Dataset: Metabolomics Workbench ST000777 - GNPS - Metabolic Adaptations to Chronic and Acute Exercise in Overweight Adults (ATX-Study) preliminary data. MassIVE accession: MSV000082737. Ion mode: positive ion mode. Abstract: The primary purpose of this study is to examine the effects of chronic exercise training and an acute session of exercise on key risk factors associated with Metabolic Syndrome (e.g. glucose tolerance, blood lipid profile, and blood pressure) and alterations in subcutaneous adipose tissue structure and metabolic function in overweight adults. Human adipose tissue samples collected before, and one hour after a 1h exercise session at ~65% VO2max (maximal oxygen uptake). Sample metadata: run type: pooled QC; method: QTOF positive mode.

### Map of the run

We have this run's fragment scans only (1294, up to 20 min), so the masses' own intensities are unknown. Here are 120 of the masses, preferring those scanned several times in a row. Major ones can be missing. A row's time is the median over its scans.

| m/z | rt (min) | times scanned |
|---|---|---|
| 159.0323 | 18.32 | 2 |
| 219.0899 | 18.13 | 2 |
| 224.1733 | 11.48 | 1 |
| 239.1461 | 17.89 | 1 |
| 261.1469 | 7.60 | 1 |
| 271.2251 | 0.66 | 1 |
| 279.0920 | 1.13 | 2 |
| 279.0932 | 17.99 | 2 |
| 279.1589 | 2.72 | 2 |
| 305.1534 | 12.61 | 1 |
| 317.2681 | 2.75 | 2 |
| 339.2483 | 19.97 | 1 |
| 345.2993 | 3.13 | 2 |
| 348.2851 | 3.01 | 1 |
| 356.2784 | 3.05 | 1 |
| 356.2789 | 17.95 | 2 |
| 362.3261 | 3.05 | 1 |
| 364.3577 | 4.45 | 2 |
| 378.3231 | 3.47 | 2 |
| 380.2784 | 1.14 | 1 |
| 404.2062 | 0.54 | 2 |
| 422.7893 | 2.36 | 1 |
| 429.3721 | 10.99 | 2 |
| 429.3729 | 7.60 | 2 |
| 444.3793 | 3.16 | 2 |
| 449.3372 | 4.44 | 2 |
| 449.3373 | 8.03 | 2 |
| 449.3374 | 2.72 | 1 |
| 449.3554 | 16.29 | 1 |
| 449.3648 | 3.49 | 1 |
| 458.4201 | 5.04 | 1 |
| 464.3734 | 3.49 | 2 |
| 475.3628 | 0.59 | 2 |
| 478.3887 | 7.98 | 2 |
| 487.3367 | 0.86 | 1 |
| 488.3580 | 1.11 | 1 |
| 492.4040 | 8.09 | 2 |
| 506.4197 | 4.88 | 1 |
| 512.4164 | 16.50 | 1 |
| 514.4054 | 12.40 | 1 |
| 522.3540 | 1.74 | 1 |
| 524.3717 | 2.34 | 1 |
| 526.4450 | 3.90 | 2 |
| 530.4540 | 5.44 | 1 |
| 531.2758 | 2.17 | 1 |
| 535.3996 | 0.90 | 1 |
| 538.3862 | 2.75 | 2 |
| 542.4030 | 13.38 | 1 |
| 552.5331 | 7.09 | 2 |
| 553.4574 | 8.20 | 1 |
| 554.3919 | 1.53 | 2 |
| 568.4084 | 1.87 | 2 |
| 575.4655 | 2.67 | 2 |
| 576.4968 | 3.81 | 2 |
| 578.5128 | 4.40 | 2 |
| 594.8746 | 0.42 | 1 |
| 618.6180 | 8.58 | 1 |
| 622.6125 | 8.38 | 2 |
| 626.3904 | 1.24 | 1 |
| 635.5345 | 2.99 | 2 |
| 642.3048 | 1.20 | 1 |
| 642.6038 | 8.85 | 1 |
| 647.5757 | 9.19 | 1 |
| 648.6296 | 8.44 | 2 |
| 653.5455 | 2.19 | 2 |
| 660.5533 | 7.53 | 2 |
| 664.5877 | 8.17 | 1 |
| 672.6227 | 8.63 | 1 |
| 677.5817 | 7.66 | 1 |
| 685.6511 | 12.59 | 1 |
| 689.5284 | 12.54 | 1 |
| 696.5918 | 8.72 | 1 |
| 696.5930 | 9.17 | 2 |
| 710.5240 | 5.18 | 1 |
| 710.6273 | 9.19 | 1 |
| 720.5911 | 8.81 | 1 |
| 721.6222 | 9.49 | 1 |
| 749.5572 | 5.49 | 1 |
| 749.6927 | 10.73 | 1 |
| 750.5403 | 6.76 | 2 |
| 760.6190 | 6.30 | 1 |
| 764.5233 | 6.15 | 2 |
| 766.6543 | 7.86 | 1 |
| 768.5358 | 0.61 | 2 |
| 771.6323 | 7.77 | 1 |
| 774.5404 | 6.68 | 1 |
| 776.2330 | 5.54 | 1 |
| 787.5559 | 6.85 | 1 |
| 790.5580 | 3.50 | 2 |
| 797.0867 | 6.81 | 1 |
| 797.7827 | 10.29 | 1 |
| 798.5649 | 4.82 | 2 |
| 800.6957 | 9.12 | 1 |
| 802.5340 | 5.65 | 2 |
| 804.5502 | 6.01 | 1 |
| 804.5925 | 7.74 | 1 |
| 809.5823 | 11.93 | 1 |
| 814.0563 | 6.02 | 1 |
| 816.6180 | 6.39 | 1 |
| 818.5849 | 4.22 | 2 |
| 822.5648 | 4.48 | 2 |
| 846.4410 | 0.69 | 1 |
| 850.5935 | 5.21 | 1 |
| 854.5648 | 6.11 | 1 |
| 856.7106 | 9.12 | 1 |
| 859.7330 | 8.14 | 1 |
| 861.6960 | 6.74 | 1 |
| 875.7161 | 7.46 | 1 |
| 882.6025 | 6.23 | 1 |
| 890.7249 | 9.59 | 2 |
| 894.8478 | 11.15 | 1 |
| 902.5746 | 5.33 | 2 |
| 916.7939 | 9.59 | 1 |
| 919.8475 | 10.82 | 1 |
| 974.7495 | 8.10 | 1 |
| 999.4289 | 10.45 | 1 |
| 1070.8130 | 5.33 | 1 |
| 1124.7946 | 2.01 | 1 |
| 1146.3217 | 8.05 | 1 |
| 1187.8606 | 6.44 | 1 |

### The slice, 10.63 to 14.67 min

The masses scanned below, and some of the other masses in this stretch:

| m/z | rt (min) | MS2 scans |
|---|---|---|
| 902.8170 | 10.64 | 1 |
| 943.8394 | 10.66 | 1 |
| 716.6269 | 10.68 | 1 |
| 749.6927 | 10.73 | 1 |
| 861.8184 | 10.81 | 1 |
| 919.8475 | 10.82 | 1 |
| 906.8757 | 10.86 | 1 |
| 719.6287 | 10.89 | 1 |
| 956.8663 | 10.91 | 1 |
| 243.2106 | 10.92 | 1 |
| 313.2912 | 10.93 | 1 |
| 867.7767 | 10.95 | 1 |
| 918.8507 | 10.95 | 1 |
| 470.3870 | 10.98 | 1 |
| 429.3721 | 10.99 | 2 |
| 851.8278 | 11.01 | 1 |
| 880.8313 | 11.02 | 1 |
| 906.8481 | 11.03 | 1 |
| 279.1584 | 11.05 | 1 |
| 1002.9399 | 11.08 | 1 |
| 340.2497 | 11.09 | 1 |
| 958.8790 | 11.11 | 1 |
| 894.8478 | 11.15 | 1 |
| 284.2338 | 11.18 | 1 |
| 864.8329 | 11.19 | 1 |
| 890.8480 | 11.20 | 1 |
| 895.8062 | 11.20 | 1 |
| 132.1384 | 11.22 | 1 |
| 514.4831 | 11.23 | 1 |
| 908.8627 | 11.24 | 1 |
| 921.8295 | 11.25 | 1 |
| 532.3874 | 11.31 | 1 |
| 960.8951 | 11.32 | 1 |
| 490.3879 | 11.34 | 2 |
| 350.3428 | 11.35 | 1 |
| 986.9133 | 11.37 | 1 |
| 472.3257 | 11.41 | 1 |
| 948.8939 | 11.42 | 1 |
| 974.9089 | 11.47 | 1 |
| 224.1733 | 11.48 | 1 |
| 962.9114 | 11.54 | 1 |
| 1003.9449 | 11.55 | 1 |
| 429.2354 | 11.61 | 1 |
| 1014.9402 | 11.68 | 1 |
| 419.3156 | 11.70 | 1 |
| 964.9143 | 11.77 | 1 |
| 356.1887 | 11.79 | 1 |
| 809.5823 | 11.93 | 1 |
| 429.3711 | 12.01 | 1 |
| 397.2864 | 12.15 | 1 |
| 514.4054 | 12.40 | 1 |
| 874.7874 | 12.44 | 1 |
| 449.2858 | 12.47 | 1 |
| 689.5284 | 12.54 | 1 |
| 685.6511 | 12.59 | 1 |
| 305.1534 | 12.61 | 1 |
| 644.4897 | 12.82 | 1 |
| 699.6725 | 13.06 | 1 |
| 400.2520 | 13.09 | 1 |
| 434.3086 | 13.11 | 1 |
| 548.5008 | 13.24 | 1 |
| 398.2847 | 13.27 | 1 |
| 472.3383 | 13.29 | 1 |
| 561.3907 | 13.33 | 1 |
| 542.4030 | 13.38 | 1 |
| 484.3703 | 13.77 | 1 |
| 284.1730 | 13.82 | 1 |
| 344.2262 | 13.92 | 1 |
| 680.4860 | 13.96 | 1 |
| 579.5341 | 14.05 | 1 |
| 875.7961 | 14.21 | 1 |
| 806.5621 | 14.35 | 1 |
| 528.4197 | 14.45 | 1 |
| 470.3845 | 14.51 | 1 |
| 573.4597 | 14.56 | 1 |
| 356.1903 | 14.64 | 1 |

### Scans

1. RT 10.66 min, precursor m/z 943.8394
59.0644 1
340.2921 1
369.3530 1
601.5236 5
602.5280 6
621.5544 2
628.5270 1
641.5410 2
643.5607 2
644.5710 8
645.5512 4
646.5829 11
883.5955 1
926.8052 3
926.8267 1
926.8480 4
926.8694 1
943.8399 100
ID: Best ion formula, uncertain: C59H111N2O6+. Another ion of the same compound would help confirm this.
Assigned peaks:
  m/z 369.3530 C27H45+
  m/z 602.5280 C39H70O4+•
  m/z 621.5544 C38H73N2O4+
  m/z 628.5270 C40H70NO4+
  m/z 641.5410 C41H71NO4+•
  m/z 643.5607 C37H75N2O6+
  m/z 943.8399 C59H111N2O6+ (precursor)

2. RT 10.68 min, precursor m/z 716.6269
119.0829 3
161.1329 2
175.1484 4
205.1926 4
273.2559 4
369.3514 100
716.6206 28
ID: A weak lead: CE 22:5, C49H78O2, [M+NH4]+.
Assigned peaks:
  m/z 175.1484 C13H19+
  m/z 369.3514 C27H45+

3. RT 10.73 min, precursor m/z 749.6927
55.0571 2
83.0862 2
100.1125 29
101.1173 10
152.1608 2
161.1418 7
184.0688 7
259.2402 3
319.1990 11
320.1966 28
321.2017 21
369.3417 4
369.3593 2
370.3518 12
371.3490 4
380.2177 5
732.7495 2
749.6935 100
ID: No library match. No formula scored well. Low-mass fragments fit 100.1125 C6H14N+, 83.0862 C6H11+.

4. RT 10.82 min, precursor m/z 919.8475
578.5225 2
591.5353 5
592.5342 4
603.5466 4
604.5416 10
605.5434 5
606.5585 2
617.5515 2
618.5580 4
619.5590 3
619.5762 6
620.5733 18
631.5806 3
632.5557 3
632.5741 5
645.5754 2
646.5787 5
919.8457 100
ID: Best ion formula, uncertain: C58H112NO6+. What was isolated is the M+1 isotope of that ion.

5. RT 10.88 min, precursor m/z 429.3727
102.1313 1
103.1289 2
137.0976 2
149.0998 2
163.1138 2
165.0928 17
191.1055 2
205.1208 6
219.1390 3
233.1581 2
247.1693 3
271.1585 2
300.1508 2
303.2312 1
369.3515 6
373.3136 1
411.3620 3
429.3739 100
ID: Best ion formula, uncertain: C29H49O2+. A better scan would help confirm this.

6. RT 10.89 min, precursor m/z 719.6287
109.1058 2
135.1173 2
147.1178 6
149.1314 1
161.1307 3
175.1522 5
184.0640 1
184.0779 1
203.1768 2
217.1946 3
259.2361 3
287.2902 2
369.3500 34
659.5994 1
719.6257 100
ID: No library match. No formula scored well. Low-mass fragments fit 147.1178 C11H15+, 135.1173 C10H15+.

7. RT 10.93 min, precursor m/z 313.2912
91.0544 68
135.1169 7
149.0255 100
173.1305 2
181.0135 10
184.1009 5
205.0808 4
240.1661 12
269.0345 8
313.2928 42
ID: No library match. No formula scored well. Low-mass fragments fit 91.0544 C7H7+.

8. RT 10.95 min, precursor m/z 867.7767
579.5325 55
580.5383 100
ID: Ion formula C55H104NaO5+; adduct and structure open. Another ion of the same compound would help confirm this.

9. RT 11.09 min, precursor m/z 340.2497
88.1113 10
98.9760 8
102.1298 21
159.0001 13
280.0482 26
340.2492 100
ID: Best ion formula, uncertain: C19H34NO4+. A better scan would help confirm this.

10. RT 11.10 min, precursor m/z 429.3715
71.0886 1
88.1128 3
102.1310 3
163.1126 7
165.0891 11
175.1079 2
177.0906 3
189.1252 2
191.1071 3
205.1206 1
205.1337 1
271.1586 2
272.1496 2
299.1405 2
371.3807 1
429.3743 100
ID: Ion formula C29H49O2+; adduct and structure open.

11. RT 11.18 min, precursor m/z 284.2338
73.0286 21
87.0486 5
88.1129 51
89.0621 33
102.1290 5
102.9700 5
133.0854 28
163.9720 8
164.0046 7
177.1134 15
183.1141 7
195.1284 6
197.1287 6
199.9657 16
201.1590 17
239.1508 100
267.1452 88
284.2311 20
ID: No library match. No formula scored well. Low-mass fragments fit 88.1129 C5H14N+, 73.0286 C3H5O2+.

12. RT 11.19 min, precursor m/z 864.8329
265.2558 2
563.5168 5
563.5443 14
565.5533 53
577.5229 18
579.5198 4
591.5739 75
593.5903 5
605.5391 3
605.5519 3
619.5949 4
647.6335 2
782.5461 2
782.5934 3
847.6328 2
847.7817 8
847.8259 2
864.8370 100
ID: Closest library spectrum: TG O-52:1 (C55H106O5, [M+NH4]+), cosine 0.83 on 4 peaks; too weak to name it. No formula scored well.

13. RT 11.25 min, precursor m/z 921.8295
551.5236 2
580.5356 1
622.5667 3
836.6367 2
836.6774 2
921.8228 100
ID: Best ion formula, uncertain: C59H110NaO5+. Another ion of the same compound would help confirm this.

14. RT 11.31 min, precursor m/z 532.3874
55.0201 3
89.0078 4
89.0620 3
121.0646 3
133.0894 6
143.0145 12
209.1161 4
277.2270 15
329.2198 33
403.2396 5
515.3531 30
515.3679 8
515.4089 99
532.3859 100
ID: Best ion formula, uncertain: C28H54NO8+.

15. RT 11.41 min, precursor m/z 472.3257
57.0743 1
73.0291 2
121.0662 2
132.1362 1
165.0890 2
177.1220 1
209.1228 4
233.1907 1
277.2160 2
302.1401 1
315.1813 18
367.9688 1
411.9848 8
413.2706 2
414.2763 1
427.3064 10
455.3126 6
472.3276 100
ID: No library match. No formula scored well. Precursor loses CH3NO to 427.3064. Low-mass fragments fit 73.0291 C3H5O2+.

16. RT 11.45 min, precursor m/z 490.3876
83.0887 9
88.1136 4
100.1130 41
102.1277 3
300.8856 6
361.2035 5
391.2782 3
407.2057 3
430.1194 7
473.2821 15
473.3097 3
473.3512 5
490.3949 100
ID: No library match. No formula scored well. Low-mass fragments fit 102.1277 C6H16N+, 100.1130 C6H14N+.

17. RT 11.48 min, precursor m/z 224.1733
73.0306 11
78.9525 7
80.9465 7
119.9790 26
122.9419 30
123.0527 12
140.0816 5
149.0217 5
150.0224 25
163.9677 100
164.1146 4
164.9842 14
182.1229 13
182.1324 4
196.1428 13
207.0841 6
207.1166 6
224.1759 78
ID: Likely inorganic or metal-containing ion.

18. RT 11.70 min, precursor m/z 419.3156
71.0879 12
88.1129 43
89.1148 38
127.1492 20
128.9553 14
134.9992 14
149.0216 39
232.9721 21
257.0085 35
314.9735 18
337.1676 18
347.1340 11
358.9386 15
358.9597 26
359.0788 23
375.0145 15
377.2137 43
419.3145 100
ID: Best ion formula, uncertain: C26H43O4+.

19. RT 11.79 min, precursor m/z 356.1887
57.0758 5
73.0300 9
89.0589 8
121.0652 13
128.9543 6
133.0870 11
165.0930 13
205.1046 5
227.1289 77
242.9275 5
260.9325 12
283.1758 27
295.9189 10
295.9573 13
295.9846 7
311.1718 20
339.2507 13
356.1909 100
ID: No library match. No formula scored well. Low-mass fragments fit 133.0870 C6H13O3+, 121.0652 C8H9O+, 89.0589 C4H9O2+.

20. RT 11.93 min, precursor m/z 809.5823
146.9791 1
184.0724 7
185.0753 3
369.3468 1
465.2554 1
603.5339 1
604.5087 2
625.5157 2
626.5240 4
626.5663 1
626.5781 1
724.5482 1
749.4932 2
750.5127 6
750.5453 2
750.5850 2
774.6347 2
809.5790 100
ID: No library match. No formula scored well. Precursor loses C3H9N to 750.5127.

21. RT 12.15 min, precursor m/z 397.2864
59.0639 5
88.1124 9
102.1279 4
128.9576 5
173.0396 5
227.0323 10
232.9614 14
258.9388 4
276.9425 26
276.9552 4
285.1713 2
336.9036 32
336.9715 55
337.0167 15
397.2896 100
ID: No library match. No formula scored well. Low-mass fragments fit 102.1279 C6H16N+, 88.1124 C5H14N+.

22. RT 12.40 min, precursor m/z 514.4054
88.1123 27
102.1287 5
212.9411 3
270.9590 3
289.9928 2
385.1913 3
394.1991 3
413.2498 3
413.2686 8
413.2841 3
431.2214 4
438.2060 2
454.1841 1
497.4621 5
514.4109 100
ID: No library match. Tentative formulas, best first: C36H52NO+ 0.18. Low-mass fragments fit 102.1287 C6H16N+, 88.1123 C5H14N+.

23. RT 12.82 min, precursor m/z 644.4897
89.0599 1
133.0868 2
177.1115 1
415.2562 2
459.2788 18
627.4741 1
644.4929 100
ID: Tentatively CCCCCCCCCCCCOCCOCCOCCOCCOCCOCCOCCOCCOCCOCCO or a related isomer (C32H66O11, [M+NH4]+). Class: Organooxygen compounds.
Assigned peaks:
  m/z 89.0599 C4H9O2+
  m/z 133.0868 C6H13O3+
  m/z 177.1115 C8H17O4+
  m/z 415.2562 C18H39O10+
  m/z 459.2788 C20H43O11+
  m/z 644.4929 C32H70NO11+ (precursor)
Ranked candidates for C32H66O11 [M+NH4]+:
  0.19 CCCCCCCCCCCCOCCOCCOCCOCCOCCOCCOCCOCCOCCOCCO
  0.03 CCCCCCCCCCC(C)OCCOCCOCCOCCOCCOCCOCCOCCOCCOCCO (in silico)
  0.78 none of these

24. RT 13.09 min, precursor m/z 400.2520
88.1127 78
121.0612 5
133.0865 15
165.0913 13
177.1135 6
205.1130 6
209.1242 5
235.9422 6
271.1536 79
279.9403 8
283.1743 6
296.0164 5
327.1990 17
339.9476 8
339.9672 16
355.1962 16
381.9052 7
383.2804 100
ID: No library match. No formula scored well. Precursor loses C2H7N to 355.1962. Low-mass fragments fit 133.0865 C6H13O3+, 88.1127 C5H14N+.

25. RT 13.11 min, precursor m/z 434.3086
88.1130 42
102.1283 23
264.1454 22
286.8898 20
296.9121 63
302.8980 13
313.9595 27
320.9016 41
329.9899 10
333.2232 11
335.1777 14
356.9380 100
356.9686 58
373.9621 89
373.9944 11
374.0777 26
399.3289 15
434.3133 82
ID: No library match. No formula scored well. Low-mass fragments fit 102.1283 C6H16N+, 88.1130 C5H14N+.

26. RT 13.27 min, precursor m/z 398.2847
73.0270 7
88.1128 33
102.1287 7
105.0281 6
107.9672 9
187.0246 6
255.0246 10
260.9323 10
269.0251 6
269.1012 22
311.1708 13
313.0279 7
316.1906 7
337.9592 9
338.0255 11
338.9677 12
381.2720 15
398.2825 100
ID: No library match. No formula scored well. Low-mass fragments fit 102.1287 C6H16N+, 88.1128 C5H14N+.

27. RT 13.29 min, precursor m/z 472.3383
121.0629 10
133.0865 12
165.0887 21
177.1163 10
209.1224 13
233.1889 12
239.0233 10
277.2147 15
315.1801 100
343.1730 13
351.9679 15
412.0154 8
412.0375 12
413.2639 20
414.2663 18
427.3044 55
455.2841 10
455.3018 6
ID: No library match. Tentative formulas, best first: C24H46N3O6+ 0.13. Precursor loses C3H9N to 413.2639. Low-mass fragments fit 133.0865 C6H13O3+.

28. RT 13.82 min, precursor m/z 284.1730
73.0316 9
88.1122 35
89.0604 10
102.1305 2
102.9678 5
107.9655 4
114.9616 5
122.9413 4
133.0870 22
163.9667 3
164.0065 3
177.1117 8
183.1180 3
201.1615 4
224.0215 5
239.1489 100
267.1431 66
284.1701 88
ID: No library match. No formula scored well. Low-mass fragments fit 133.0870 C6H13O3+, 89.0604 C4H9O2+, 88.1122 C5H14N+.

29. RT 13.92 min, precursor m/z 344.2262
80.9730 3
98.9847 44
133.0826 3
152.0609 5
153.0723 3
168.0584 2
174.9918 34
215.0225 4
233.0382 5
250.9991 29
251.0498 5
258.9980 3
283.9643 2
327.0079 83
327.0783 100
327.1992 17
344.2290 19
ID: Best ion formula, uncertain: C14H34NO8+. The call may need more than this one scan. Some main peaks are unassigned, so the spectrum may be mixed.

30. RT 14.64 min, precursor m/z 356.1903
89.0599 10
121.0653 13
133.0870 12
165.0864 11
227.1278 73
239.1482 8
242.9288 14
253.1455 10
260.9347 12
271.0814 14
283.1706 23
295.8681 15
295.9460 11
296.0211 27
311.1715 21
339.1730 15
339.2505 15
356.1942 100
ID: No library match. No formula scored well. Low-mass fragments fit 133.0870 C6H13O3+, 121.0653 C8H9O+, 89.0599 C4H9O2+.

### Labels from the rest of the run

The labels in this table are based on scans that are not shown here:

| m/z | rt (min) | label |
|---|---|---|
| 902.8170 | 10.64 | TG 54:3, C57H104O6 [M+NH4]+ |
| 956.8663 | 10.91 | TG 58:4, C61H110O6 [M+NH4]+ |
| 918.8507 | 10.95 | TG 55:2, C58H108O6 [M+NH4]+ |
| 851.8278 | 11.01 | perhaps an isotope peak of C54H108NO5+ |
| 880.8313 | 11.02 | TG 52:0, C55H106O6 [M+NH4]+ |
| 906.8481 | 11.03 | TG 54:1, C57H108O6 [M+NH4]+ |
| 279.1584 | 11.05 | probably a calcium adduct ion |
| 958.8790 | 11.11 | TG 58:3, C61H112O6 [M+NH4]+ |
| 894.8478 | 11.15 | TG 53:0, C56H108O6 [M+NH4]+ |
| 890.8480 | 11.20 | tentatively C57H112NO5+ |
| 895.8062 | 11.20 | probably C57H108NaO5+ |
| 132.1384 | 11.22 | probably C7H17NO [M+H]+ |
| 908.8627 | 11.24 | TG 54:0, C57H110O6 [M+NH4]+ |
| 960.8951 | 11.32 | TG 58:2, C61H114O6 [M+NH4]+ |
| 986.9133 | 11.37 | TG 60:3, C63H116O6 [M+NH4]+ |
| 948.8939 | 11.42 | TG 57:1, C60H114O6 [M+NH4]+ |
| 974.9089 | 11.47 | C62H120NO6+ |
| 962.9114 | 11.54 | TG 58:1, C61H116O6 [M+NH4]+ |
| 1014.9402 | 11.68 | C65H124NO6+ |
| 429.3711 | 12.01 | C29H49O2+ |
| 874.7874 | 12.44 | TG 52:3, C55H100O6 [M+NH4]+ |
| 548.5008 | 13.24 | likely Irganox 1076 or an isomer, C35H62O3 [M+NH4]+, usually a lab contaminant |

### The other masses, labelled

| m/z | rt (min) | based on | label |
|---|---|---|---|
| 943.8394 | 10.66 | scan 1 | tentatively C59H111N2O6+ |
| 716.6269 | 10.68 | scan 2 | tentatively CE 22:5, C49H78O2 [M+NH4]+ |
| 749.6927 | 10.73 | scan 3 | unknown |
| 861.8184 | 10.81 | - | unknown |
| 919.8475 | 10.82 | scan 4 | perhaps an isotope peak of C58H112NO6+ |
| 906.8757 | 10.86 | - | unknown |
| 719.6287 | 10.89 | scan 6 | unknown |
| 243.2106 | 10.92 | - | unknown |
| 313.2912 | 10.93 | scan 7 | unknown |
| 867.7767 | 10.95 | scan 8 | probably C55H104NaO5+ |
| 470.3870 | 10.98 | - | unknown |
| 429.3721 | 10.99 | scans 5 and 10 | tentatively C29H49O2+ |
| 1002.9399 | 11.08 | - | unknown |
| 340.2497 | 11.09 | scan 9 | tentatively C19H34NO4+ |
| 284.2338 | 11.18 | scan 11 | unknown |
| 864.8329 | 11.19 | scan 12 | unknown |
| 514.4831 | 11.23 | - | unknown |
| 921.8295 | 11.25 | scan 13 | tentatively C59H110NaO5+ |
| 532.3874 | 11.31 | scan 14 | tentatively C28H54NO8+ |
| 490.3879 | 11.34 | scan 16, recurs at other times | unknown (perhaps background, or a peak's tail) |
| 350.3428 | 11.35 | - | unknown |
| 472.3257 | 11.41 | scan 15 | unknown |
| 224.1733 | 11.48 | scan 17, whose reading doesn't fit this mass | unknown |
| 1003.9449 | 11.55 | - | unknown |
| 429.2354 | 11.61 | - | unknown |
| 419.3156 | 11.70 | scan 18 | tentatively C26H43O4+ |
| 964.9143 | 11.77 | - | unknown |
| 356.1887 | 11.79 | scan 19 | unknown |
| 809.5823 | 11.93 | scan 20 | unknown |
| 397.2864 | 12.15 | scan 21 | unknown |
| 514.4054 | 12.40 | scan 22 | unknown |
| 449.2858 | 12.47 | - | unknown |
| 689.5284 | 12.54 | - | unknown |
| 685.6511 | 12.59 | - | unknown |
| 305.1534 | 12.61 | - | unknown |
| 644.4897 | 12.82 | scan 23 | tentatively CCCCCCCCCCCCOCCOCCOCCOCCOCCOCCOCCOCCOCCOCCO or an isomer, C32H66O11 [M+NH4]+, usually a lab contaminant |
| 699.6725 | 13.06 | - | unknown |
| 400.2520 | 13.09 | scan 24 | unknown |
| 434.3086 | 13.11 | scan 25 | unknown |
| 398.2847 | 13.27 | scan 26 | unknown |
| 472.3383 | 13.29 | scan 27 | unknown |
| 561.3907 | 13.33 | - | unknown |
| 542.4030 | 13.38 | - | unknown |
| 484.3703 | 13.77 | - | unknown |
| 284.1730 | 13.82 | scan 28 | unknown |
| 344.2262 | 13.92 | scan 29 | tentatively C14H34NO8+ (the spectrum may be mixed) |
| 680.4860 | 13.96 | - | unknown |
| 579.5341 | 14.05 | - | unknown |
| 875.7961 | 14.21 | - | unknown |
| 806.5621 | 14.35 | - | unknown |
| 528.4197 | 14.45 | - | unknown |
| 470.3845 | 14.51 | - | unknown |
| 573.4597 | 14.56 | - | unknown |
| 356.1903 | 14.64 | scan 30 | unknown |